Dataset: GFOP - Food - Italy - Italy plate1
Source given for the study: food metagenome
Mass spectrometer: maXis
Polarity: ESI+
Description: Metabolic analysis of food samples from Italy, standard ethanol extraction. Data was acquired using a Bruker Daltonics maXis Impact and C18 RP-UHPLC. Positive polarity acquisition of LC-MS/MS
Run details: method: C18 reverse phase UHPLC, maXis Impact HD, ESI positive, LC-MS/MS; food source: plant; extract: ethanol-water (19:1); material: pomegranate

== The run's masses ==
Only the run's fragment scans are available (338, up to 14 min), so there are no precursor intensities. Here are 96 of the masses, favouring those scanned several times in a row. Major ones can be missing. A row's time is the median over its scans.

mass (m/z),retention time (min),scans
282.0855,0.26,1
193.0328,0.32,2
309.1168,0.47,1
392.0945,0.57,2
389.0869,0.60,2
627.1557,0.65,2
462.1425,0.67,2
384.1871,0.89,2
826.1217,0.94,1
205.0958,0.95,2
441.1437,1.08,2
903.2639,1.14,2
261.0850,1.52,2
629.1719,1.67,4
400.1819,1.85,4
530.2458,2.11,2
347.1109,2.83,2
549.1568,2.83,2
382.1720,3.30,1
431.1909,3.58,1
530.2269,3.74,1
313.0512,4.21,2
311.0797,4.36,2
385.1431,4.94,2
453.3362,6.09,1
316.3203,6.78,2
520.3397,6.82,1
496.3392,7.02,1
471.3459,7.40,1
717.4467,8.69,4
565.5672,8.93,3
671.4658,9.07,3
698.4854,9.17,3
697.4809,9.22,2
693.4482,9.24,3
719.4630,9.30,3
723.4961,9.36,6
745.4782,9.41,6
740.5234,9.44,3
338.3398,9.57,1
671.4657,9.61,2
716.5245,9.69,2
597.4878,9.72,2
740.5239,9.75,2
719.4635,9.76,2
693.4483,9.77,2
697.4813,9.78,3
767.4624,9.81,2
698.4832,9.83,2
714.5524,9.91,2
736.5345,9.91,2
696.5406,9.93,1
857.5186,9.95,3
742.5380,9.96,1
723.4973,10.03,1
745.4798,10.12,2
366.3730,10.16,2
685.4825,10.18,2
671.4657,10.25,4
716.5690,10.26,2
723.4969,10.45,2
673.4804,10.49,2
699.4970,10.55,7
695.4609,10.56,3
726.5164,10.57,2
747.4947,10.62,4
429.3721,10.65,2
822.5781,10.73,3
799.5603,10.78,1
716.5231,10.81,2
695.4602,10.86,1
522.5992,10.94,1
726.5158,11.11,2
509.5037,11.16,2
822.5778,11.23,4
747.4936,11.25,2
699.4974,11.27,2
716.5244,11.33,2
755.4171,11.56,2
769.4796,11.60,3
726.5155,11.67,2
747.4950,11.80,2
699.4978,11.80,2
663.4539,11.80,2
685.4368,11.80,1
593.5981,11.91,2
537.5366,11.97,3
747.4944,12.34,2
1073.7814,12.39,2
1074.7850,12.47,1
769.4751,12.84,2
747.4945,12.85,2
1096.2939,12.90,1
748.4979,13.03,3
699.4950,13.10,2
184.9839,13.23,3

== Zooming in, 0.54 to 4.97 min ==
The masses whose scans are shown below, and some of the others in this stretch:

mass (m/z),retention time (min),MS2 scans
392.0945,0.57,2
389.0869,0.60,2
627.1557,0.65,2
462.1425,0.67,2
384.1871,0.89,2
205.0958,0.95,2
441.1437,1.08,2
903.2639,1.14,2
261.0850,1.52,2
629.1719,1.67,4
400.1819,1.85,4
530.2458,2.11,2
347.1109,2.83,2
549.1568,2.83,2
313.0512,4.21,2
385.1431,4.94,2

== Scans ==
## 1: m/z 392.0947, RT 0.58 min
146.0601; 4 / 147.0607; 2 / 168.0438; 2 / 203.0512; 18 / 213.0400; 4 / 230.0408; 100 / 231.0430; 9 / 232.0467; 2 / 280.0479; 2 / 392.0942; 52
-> Likely formula C16H19NO9 ([M+Na]+, ion C16H19NNaO9+).
Possible structures for C16H19NO9 [M+Na]+ (probability): 0.16 O=C(O)CC1(OC2OC(CO)C(O)C(O)C2O)C(=O)Nc2ccccc21; 0.84 not listed
Peaks: 230.0408 C10H9NNaO4+; 392.0942 C16H19NNaO9+ precursor

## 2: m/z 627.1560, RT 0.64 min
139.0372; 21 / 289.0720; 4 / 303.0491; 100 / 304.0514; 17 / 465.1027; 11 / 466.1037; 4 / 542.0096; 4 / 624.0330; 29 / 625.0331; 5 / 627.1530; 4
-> Composition C27H31O17+; not identified further. Class: Flavonoids.
Possible structures (probability): 0.09 Delphinidin 3,5-diglucoside, OCC1OC(Oc2cc3c(OC4OC(CO)C(O)C(O)C4O)cc(O)cc3[o+]c2-c2cc(O)c(O)c(O)c2)C(O)C(O)C1O as [M]+; 0.08 q-Gal-glu, O=c1c(OC2OC(CO)C(O)C(O)C2O)c(-c2ccc(O)c(O)c2)oc2cc(OC3OC(CO)C(O)C(O)C3O)cc(O)c12 as [M+H]+; 0.83 not listed
Peaks: 139.0372 C7H7O3+; 289.0720 C8H17O11+; 303.0491 C15H11O7+; 627.1530 C27H31O17+ precursor

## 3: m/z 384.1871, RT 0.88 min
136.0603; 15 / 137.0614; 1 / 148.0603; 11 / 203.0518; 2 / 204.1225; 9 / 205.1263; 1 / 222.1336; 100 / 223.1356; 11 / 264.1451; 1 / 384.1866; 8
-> Likely formula C16H25N5O6 ([M+H]+, ion C16H26N5O6+).
Possible structures for C16H25N5O6 [M+H]+ (probability): 0.22 Dihydrozeatin O-Glucoside, CC(CCNc1ncnc2[nH]cnc12)COC1OC(CO)C(O)C(O)C1O; 0.20 Dihydrozeatin-9-glucoside, CC(CO)CCNc1ncnc2c1ncn2C1OC(CO)C(O)C(O)C1O; 0.19 dihydrozeatin-7-N-glucose, CC(CO)CCNc1ncnc2ncn(C3OC(CO)C(O)C(O)C3O)c12; 0.39 not listed
Peaks: 204.1225 C10H14N5+; 222.1336 C10H16N5O+; 384.1866 C16H26N5O6+ precursor

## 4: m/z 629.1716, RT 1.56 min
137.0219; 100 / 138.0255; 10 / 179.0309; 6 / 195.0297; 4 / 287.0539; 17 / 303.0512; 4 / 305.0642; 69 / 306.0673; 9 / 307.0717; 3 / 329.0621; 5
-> Composition C27H33O17+; not identified further. Class: Flavonoids.
Peaks: 137.0219 C7H5O3+; 179.0309 C9H7O4+; 287.0539 C15H11O6+; 303.0512 C8H15O12+; 305.0642 C15H13O7+; 329.0621 C17H13O7+

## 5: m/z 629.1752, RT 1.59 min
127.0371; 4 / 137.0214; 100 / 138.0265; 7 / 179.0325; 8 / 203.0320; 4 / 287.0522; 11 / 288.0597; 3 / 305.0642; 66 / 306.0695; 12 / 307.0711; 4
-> Composition C27H33O17+; not identified further.
Peaks: 127.0371 C6H7O3+; 137.0214 C7H5O3+; 179.0325 C9H7O4+; 287.0522 C15H11O6+; 305.0642 C15H13O7+

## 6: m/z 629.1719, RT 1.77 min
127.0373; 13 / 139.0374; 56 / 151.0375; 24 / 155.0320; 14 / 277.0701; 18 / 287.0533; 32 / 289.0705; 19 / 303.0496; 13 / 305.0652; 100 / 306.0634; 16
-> Composition C27H33O17+; not identified further.
Peaks: 127.0373 C6H7O3+; 139.0374 C7H7O3+; 151.0375 C8H7O3+; 155.0320 C7H7O4+; 277.0701 C14H13O6+; 287.0533 C15H11O6+; 305.0652 C15H13O7+

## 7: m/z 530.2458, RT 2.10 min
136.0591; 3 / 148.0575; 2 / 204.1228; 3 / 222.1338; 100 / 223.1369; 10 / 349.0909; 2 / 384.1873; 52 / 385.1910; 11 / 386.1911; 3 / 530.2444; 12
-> Likely formula C22H35N5O10 ([M+H]+, ion C22H36N5O10+). Class: Fatty Acyls.
Possible structures for C22H35N5O10 [M+H]+ (probability): 0.10 CC(CCNc1ncnc2[nH]cnc12)COC1OC(COC2OC(C)C(O)C(O)C2O)C(O)C(O)C1O (in silico); 0.90 not listed

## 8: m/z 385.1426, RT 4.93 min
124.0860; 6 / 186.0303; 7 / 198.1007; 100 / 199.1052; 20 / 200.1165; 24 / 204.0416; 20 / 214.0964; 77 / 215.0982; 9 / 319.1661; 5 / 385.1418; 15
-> Likely formula C18H20N6O2S ([M+H]+, ion C18H21N6O2S+). Class: Benzene and substituted derivatives.
Possible structures for C18H20N6O2S [M+H]+ (probability): 0.23 Cc1cc(C)nc(Nc2ccc(S(=O)(=O)Nc3nc(C)cc(C)n3)cc2)n1 (in silico); 0.77 not listed
Peaks: 124.0860 C6H10N3+; 200.1165 C12H14N3+; 319.1661 C18H19N6+ (loss of H2O2S); 385.1418 C18H21N6O2S+ precursor

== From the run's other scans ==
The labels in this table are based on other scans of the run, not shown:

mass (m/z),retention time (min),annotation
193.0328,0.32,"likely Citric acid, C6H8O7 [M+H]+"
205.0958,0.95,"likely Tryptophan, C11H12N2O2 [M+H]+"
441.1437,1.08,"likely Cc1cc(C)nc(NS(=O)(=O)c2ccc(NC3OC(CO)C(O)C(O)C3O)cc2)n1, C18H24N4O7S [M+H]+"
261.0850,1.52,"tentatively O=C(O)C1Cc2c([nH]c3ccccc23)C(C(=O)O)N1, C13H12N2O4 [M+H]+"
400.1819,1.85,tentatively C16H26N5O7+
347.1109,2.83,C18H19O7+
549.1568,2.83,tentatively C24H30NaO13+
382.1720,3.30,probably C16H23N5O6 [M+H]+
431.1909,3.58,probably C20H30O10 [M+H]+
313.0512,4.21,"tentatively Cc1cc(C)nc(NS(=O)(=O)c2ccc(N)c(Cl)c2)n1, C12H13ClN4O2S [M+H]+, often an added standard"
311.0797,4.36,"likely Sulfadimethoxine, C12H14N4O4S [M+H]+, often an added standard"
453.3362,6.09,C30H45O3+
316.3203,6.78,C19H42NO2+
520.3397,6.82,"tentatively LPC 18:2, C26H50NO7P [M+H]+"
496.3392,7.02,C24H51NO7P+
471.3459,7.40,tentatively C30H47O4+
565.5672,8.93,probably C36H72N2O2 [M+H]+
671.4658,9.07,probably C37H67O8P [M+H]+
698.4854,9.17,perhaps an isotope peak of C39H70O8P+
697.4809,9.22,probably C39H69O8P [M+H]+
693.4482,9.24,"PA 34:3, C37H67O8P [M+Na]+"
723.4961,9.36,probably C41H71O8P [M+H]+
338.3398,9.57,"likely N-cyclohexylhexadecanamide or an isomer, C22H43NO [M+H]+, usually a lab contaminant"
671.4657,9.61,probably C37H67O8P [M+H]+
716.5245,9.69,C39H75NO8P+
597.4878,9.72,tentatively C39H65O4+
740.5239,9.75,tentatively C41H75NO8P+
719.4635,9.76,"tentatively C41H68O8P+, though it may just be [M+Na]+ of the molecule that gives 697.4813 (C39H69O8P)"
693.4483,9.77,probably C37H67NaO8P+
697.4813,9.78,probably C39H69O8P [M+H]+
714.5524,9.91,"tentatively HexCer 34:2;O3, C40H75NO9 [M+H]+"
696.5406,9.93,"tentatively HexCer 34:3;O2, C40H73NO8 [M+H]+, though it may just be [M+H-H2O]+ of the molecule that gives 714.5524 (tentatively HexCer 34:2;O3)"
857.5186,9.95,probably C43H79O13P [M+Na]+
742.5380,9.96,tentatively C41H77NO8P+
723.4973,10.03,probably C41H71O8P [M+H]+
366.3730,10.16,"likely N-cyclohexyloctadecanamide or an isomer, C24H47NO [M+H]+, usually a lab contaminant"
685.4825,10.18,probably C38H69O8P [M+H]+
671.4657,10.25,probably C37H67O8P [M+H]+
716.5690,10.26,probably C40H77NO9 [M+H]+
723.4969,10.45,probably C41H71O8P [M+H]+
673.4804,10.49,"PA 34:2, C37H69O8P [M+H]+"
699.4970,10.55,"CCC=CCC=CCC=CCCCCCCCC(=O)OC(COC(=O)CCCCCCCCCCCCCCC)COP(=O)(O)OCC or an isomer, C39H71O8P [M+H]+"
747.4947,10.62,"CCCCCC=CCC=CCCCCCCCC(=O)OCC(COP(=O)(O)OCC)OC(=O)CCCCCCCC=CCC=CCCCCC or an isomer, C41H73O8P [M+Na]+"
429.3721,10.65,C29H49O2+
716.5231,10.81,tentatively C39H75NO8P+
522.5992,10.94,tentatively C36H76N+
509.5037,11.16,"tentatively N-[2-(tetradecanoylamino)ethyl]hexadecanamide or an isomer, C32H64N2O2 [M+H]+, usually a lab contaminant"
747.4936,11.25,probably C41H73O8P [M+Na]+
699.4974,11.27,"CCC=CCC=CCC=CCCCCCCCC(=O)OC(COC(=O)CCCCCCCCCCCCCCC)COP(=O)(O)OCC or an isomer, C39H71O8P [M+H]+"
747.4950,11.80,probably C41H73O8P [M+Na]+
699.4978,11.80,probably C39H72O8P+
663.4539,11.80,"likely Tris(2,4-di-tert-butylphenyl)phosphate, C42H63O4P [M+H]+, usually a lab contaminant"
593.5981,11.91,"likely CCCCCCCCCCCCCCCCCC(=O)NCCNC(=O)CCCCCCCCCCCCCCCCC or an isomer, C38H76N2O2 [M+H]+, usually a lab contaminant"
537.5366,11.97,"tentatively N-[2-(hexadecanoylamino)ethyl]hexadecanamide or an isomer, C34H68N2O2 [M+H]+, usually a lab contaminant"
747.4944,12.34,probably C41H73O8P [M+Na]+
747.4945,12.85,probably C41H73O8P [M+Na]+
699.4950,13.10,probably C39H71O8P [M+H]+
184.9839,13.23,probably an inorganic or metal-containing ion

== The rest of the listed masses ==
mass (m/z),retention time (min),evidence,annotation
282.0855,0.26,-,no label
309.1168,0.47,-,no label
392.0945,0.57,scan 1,probably C16H19NO9 [M+Na]+
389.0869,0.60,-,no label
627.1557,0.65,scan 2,C27H31O17+
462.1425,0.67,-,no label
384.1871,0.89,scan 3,probably C16H25N5O6 [M+H]+
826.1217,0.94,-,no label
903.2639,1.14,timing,probably [2M+Na]+ of the molecule that gives 441.1437 (C18H24N4O7S)
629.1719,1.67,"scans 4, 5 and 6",C27H33O17+
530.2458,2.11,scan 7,probably C22H35N5O10 [M+H]+
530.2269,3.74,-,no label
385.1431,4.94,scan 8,probably C18H20N6O2S [M+H]+
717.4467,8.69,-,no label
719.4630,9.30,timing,probably [M+Na]+ of the molecule that gives 697.4809 (C39H69O8P)
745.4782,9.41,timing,probably [M+Na]+ of the molecule that gives 723.4961 (C41H71O8P)
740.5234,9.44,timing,probably [M+NH4]+ of the molecule that gives 723.4961 (C41H71O8P)
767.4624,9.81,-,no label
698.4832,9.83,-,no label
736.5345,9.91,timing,probably [M+Na]+ of the molecule that gives 714.5524 (tentatively HexCer 34:2;O3)
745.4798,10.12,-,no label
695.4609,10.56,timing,probably [M+Na]+ of the molecule that gives 673.4804 (PA 34:2)
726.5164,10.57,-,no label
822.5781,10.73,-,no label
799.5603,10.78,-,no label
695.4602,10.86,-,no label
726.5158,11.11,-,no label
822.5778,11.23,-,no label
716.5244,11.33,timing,probably [M+NH4]+ of the molecule that gives 699.4974 (C39H71O8P)
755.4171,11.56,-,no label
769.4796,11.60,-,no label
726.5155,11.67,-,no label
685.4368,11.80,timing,"probably [M+Na]+ of the molecule that gives 663.4539 (likely Tris(2,4-di-tert-butylphenyl)phosphate), usually a lab contaminant"
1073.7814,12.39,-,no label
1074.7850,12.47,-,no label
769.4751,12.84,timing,probably [M+2Na-H]+ of the molecule that gives 747.4945 (C41H73O8P)
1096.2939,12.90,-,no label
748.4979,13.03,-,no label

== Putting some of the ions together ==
- At 1.08 min, 2 masses probably come from one molecule, likely Cc1cc(C)nc(NS(=O)(=O)c2ccc(NC3OC(CO)C(O)C(O)C3O)cc2)n1 (C18H24N4O7S): 441.1437 [M+H]+ and 903.2639 [2M+Na]+.
- At 9.22 min, 2 masses probably come from one molecule, C39H69O8P: 697.4809 [M+H]+ and 719.4630 [M+Na]+.
- At 9.36 min, 3 masses probably come from one molecule, C41H71O8P: 723.4961 [M+H]+, 745.4782 [M+Na]+ and 740.5234 [M+NH4]+.
- At 9.91 min, 2 masses probably come from one molecule, tentatively HexCer 34:2;O3 (C40H75NO9): 714.5524 [M+H]+ and 736.5345 [M+Na]+.
- At 10.49 min, 2 masses probably come from one molecule, PA 34:2 (C37H69O8P): 673.4804 [M+H]+ and 695.4609 [M+Na]+.
- At 11.27 min, 2 masses probably come from one molecule, CCC=CCC=CCC=CCCCCCCCC(=O)OC(COC(=O)CCCCCCCCCCCCCCC)COP(=O)(O)OCC or an isomer (C39H71O8P): 699.4974 [M+H]+ and 716.5244 [M+NH4]+.
- At 11.80 min, 2 masses probably come from one molecule, likely Tris(2,4-di-tert-butylphenyl)phosphate (C42H63O4P), usually a lab contaminant: 663.4539 [M+H]+ and 685.4368 [M+Na]+.
- At 12.85 min, 2 masses probably come from one molecule, C41H73O8P: 747.4945 [M+Na]+ and 769.4751 [M+2Na-H]+.